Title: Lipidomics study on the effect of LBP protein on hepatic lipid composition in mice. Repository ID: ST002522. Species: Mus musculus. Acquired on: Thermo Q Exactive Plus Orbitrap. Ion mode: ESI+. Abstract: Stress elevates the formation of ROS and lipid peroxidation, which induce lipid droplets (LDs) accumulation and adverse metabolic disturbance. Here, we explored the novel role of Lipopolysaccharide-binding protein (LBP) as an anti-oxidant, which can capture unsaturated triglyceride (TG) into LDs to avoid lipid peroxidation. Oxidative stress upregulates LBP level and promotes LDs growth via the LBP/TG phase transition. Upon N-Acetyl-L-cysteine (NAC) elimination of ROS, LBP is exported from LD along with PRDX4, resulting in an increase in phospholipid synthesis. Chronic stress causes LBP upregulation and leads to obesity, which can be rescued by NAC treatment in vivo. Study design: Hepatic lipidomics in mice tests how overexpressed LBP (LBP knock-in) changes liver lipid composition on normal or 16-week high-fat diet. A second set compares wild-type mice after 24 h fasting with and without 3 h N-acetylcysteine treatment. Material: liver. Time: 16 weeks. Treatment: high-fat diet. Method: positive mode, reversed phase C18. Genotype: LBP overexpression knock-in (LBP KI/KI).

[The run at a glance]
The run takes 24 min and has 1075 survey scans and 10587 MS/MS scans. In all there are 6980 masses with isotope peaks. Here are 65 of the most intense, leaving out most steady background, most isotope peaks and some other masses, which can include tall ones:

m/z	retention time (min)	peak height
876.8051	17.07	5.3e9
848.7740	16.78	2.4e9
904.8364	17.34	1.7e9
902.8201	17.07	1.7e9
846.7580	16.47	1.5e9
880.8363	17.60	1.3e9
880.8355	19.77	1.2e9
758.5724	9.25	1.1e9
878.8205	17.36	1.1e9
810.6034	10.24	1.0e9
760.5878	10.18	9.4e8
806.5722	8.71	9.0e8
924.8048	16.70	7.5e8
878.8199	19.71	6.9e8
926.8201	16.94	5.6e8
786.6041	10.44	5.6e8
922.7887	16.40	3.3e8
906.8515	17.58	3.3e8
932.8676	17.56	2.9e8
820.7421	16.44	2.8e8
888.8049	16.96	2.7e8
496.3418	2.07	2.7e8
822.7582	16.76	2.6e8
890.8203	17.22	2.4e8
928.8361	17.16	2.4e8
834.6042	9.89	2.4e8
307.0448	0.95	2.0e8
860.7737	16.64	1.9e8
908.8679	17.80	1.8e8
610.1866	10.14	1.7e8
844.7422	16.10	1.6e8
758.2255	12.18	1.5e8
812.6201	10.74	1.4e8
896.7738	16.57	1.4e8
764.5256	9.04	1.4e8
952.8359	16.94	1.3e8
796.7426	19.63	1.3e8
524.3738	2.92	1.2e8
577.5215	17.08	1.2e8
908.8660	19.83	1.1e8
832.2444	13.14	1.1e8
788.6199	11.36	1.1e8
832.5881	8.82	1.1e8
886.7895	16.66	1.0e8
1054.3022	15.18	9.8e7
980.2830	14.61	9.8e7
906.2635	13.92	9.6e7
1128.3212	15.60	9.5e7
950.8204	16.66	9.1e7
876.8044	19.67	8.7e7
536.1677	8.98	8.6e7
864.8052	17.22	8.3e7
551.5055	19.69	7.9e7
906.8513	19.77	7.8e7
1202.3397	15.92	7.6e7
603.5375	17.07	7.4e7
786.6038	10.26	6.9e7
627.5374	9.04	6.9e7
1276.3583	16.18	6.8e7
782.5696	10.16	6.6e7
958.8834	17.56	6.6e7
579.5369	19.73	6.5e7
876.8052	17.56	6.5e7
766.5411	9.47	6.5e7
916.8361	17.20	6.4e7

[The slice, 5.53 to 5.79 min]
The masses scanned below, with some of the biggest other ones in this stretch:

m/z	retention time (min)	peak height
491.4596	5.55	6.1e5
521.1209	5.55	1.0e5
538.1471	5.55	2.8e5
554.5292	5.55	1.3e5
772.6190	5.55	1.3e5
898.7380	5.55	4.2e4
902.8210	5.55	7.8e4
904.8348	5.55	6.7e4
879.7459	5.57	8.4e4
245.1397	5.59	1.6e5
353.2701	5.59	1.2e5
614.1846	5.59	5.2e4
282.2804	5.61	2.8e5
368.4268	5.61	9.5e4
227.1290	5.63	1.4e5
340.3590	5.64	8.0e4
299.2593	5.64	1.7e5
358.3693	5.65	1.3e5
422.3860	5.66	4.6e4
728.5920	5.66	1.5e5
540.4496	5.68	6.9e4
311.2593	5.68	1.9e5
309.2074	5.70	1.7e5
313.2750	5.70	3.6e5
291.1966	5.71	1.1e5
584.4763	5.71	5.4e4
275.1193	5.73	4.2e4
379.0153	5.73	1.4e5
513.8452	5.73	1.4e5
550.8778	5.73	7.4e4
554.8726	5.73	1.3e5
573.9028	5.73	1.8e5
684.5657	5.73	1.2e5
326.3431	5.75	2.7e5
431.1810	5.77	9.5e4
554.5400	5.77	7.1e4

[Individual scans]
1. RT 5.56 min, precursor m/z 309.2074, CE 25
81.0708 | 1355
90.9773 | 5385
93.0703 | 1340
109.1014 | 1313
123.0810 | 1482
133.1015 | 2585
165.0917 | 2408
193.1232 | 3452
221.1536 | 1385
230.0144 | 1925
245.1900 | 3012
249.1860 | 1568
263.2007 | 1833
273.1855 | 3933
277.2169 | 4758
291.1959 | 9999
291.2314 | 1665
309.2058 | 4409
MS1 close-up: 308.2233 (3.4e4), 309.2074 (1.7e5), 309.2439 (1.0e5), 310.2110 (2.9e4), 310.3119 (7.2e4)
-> Ion formula probably C18H29O4+. This spectrum alone may not be enough to confirm it.

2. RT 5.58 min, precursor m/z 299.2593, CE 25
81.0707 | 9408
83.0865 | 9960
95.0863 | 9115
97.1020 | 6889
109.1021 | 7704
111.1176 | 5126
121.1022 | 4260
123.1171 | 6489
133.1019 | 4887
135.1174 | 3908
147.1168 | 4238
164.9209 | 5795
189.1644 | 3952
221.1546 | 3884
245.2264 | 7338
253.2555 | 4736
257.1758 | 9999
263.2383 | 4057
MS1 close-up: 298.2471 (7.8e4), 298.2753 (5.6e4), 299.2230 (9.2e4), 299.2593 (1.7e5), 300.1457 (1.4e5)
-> Ion formula C18H35O3+; adduct and structure open. The spectrum may be mixed.
Peak formulas, by exact mass: 263.2383 C18H31O+ (2 H2O lost) | 253.2555 C17H33O+ (CH2O2 lost) | 135.1174 C10H15+ | 133.1019 C10H13+ | 123.1171 C9H15+ | 121.1022 C9H13+ | 111.1176 C8H15+ | 109.1021 C8H13+ | 97.1020 C7H13+ | 95.0863 C7H11+ | 83.0865 C6H11+ | 81.0707 C6H9+
Possible structures for C18H34O3 [M+H]+ (probability): 0.12 FA 18:1+1O, CCCCCCCCC1OC1CCCCCCCC(=O)O | 0.88 other

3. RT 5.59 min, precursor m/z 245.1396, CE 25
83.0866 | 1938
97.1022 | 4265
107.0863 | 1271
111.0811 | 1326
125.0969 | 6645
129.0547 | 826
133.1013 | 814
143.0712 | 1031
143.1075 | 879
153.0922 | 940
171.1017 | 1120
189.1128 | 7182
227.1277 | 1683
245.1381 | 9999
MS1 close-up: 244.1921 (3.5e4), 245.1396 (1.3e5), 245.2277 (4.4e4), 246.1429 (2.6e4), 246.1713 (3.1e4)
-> Losses from the precursor: C6H10O5 to 83.0866. Low-mass fragments fit 143.0712 C7H11O3+, 125.0969 C8H13O+, 111.0811 C7H11O+, 107.0863 C8H11+, 97.1022 C7H13+, 83.0866 C6H11+.

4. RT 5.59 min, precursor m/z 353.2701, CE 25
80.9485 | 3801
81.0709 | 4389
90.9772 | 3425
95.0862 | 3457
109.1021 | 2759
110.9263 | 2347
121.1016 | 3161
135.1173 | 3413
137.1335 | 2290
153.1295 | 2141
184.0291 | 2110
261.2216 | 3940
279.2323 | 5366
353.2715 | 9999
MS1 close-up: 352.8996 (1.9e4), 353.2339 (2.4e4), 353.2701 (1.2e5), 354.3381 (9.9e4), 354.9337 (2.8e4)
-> Ion formula C21H37O4+; adduct and structure open.
Peak formulas, by exact mass: 353.2715 C21H37O4+ (precursor) | 153.1295 C10H17O+ | 137.1335 C10H17+ | 135.1173 C10H15+ | 121.1016 C9H13+ | 109.1021 C8H13+ | 95.0862 C7H11+ | 81.0709 C6H9+

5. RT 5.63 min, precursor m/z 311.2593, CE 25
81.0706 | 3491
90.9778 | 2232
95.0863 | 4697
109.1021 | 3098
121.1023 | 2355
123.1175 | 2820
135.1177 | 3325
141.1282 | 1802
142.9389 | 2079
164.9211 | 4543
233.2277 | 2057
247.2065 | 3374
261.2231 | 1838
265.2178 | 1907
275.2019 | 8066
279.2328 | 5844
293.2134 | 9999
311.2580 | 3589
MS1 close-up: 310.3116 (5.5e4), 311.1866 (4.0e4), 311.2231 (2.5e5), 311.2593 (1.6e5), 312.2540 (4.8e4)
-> Ion formula C19H35O3+; adduct and structure open. A better scan would help confirm this. The spectrum may be mixed.

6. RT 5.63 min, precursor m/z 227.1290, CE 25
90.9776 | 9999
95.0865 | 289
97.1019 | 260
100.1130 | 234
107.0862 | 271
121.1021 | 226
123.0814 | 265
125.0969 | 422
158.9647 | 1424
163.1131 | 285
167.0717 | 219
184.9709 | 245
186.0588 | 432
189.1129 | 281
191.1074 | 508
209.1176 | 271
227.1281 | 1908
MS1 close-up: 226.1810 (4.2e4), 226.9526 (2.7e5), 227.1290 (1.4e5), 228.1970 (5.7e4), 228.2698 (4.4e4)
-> Ion formula probably C12H19O4+. Possibly formed in the source. Much of the strong signal is not assigned to this ion. The spectrum may be mixed.

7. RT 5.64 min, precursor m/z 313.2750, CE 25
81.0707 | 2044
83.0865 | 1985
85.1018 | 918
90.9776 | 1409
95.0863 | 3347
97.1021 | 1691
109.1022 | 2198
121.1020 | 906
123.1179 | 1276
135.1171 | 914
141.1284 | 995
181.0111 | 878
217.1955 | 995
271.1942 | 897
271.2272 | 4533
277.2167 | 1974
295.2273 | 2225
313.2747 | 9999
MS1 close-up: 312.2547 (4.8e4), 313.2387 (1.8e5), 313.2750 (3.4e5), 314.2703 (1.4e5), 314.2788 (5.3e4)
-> Ion formula C19H37O3+; adduct and structure open. Possibly formed in the source.
Peak formulas, by exact mass: 313.2747 C19H37O3+ (precursor) | 141.1284 C9H17O+ | 135.1171 C10H15+ | 123.1179 C9H15+ | 121.1020 C9H13+ | 109.1022 C8H13+ | 97.1021 C7H13+ | 95.0863 C7H11+ | 85.1018 C6H13+ | 83.0865 C6H11+ | 81.0707 C6H9+

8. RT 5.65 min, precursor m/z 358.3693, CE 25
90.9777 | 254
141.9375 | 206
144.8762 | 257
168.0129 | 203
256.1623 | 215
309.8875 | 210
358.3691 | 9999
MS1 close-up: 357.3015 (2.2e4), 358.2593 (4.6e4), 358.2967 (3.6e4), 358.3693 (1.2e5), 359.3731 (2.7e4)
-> Ion formula probably C22H48NO2+. The spectrum may be mixed.

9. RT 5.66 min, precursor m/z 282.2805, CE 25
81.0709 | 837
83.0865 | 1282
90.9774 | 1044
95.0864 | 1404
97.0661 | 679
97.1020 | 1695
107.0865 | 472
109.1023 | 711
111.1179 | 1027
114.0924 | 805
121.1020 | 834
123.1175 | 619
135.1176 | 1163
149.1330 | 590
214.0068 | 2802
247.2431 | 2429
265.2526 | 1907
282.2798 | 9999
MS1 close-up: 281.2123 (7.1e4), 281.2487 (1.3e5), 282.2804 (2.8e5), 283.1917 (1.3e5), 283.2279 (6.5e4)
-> Ion formula C18H36NO+; adduct and structure open. Class: Fatty Acyls.
Peak formulas, by exact mass: 282.2798 C18H36NO+ (precursor) | 247.2431 C18H31+ (H2O + NH3 lost) | 149.1330 C11H17+ | 135.1176 C10H15+ | 123.1175 C9H15+ | 121.1020 C9H13+ | 114.0924 C6H12NO+ | 111.1179 C8H15+ | 109.1023 C8H13+ | 107.0865 C8H11+ | 97.1020 C7H13+ | 97.0661 C6H9O+ | 95.0864 C7H11+ | 83.0865 C6H11+ | 81.0709 C6H9+

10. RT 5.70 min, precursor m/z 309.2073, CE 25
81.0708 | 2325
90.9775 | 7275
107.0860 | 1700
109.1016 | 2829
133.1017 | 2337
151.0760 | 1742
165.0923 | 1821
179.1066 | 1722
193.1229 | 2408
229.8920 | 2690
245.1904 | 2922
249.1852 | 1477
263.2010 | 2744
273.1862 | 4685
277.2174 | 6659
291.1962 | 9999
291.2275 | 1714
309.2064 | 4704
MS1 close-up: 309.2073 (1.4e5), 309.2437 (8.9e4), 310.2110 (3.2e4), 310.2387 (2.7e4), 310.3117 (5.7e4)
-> Ion formula probably C18H29O4+. This spectrum alone may not be enough to confirm it. The spectrum may be mixed.

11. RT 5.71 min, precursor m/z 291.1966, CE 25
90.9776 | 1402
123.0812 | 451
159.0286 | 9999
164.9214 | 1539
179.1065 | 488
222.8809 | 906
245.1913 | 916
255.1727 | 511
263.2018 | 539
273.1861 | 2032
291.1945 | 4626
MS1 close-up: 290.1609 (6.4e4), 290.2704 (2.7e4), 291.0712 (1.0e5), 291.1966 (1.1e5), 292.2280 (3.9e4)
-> Ion formula C18H27O3+; adduct and structure open. Another ion of the same compound would help confirm this. Much of the strong signal is not assigned to this ion. The spectrum may be mixed.

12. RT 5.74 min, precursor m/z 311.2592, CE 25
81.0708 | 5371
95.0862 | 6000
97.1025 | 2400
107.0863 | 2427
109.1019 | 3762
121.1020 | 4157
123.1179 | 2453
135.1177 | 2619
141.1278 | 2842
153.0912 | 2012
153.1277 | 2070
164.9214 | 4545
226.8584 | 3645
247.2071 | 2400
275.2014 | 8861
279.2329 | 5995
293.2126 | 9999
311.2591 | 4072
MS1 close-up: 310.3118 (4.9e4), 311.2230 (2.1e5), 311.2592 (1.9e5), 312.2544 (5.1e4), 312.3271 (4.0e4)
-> Ion formula C19H35O3+; adduct and structure open. A better scan would help confirm this. The spectrum may be mixed.
Peak formulas, by exact mass: 311.2591 C19H35O3+ (precursor) | 247.2071 C17H27O+ | 153.1277 C10H17O+ | 141.1278 C9H17O+ | 135.1177 C10H15+ | 123.1179 C9H15+ | 121.1020 C9H13+ | 109.1019 C8H13+ | 107.0863 C8H11+ | 97.1025 C7H13+ | 95.0862 C7H11+ | 81.0708 C6H9+

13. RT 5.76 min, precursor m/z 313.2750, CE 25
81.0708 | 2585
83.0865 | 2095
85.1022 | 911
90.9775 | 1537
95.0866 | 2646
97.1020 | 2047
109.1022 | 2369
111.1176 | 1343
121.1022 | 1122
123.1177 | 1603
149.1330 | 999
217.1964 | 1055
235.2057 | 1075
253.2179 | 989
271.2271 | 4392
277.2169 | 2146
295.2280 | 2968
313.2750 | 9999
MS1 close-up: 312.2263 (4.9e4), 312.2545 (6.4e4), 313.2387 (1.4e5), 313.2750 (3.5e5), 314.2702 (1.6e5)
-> Ion formula C19H37O3+; adduct and structure open. Possibly formed in the source.
Peak formulas, by exact mass: 313.2750 C19H37O3+ (precursor) | 253.2179 C16H29O2+ (C3H8O lost) | 217.1964 C16H25+ | 149.1330 C11H17+ | 123.1177 C9H15+ | 121.1022 C9H13+ | 111.1176 C8H15+ | 109.1022 C8H13+ | 97.1020 C7H13+ | 95.0866 C7H11+ | 85.1022 C6H13+ | 83.0865 C6H11+ | 81.0708 C6H9+

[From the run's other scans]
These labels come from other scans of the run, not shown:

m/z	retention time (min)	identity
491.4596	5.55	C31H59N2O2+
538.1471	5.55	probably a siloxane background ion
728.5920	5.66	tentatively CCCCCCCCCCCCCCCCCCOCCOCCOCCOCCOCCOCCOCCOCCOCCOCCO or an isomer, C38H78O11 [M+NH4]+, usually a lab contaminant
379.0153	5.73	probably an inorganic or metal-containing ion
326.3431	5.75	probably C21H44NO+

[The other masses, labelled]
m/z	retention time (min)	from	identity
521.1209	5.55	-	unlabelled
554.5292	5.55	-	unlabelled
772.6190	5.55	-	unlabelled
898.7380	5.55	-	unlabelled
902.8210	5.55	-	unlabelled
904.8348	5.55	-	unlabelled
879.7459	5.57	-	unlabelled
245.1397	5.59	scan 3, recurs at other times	unlabelled (perhaps background, or a peak's tail)
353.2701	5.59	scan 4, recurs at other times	C21H37O4+ (perhaps background, or a peak's tail)
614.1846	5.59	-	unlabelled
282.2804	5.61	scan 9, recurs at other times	C18H36NO+ (perhaps background, or a peak's tail)
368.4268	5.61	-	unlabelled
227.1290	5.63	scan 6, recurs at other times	tentatively C12H19O4+ (the spectrum may be mixed) (perhaps background, or a peak's tail)
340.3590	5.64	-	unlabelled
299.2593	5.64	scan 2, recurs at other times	C18H35O3+ (the spectrum may be mixed) (perhaps background, or a peak's tail)
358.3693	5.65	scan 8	tentatively C22H48NO2+ (the spectrum may be mixed)
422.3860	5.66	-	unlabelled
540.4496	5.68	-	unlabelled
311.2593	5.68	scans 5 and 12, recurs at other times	probably C19H35O3+ (the spectrum may be mixed) (perhaps background, or a peak's tail)
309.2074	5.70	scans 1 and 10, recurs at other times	tentatively C18H29O4+ (perhaps background, or a peak's tail)
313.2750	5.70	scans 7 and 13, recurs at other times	C19H37O3+ (perhaps background, or a peak's tail)
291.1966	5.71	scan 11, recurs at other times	probably C18H27O3+ (the spectrum may be mixed) (perhaps background, or a peak's tail)
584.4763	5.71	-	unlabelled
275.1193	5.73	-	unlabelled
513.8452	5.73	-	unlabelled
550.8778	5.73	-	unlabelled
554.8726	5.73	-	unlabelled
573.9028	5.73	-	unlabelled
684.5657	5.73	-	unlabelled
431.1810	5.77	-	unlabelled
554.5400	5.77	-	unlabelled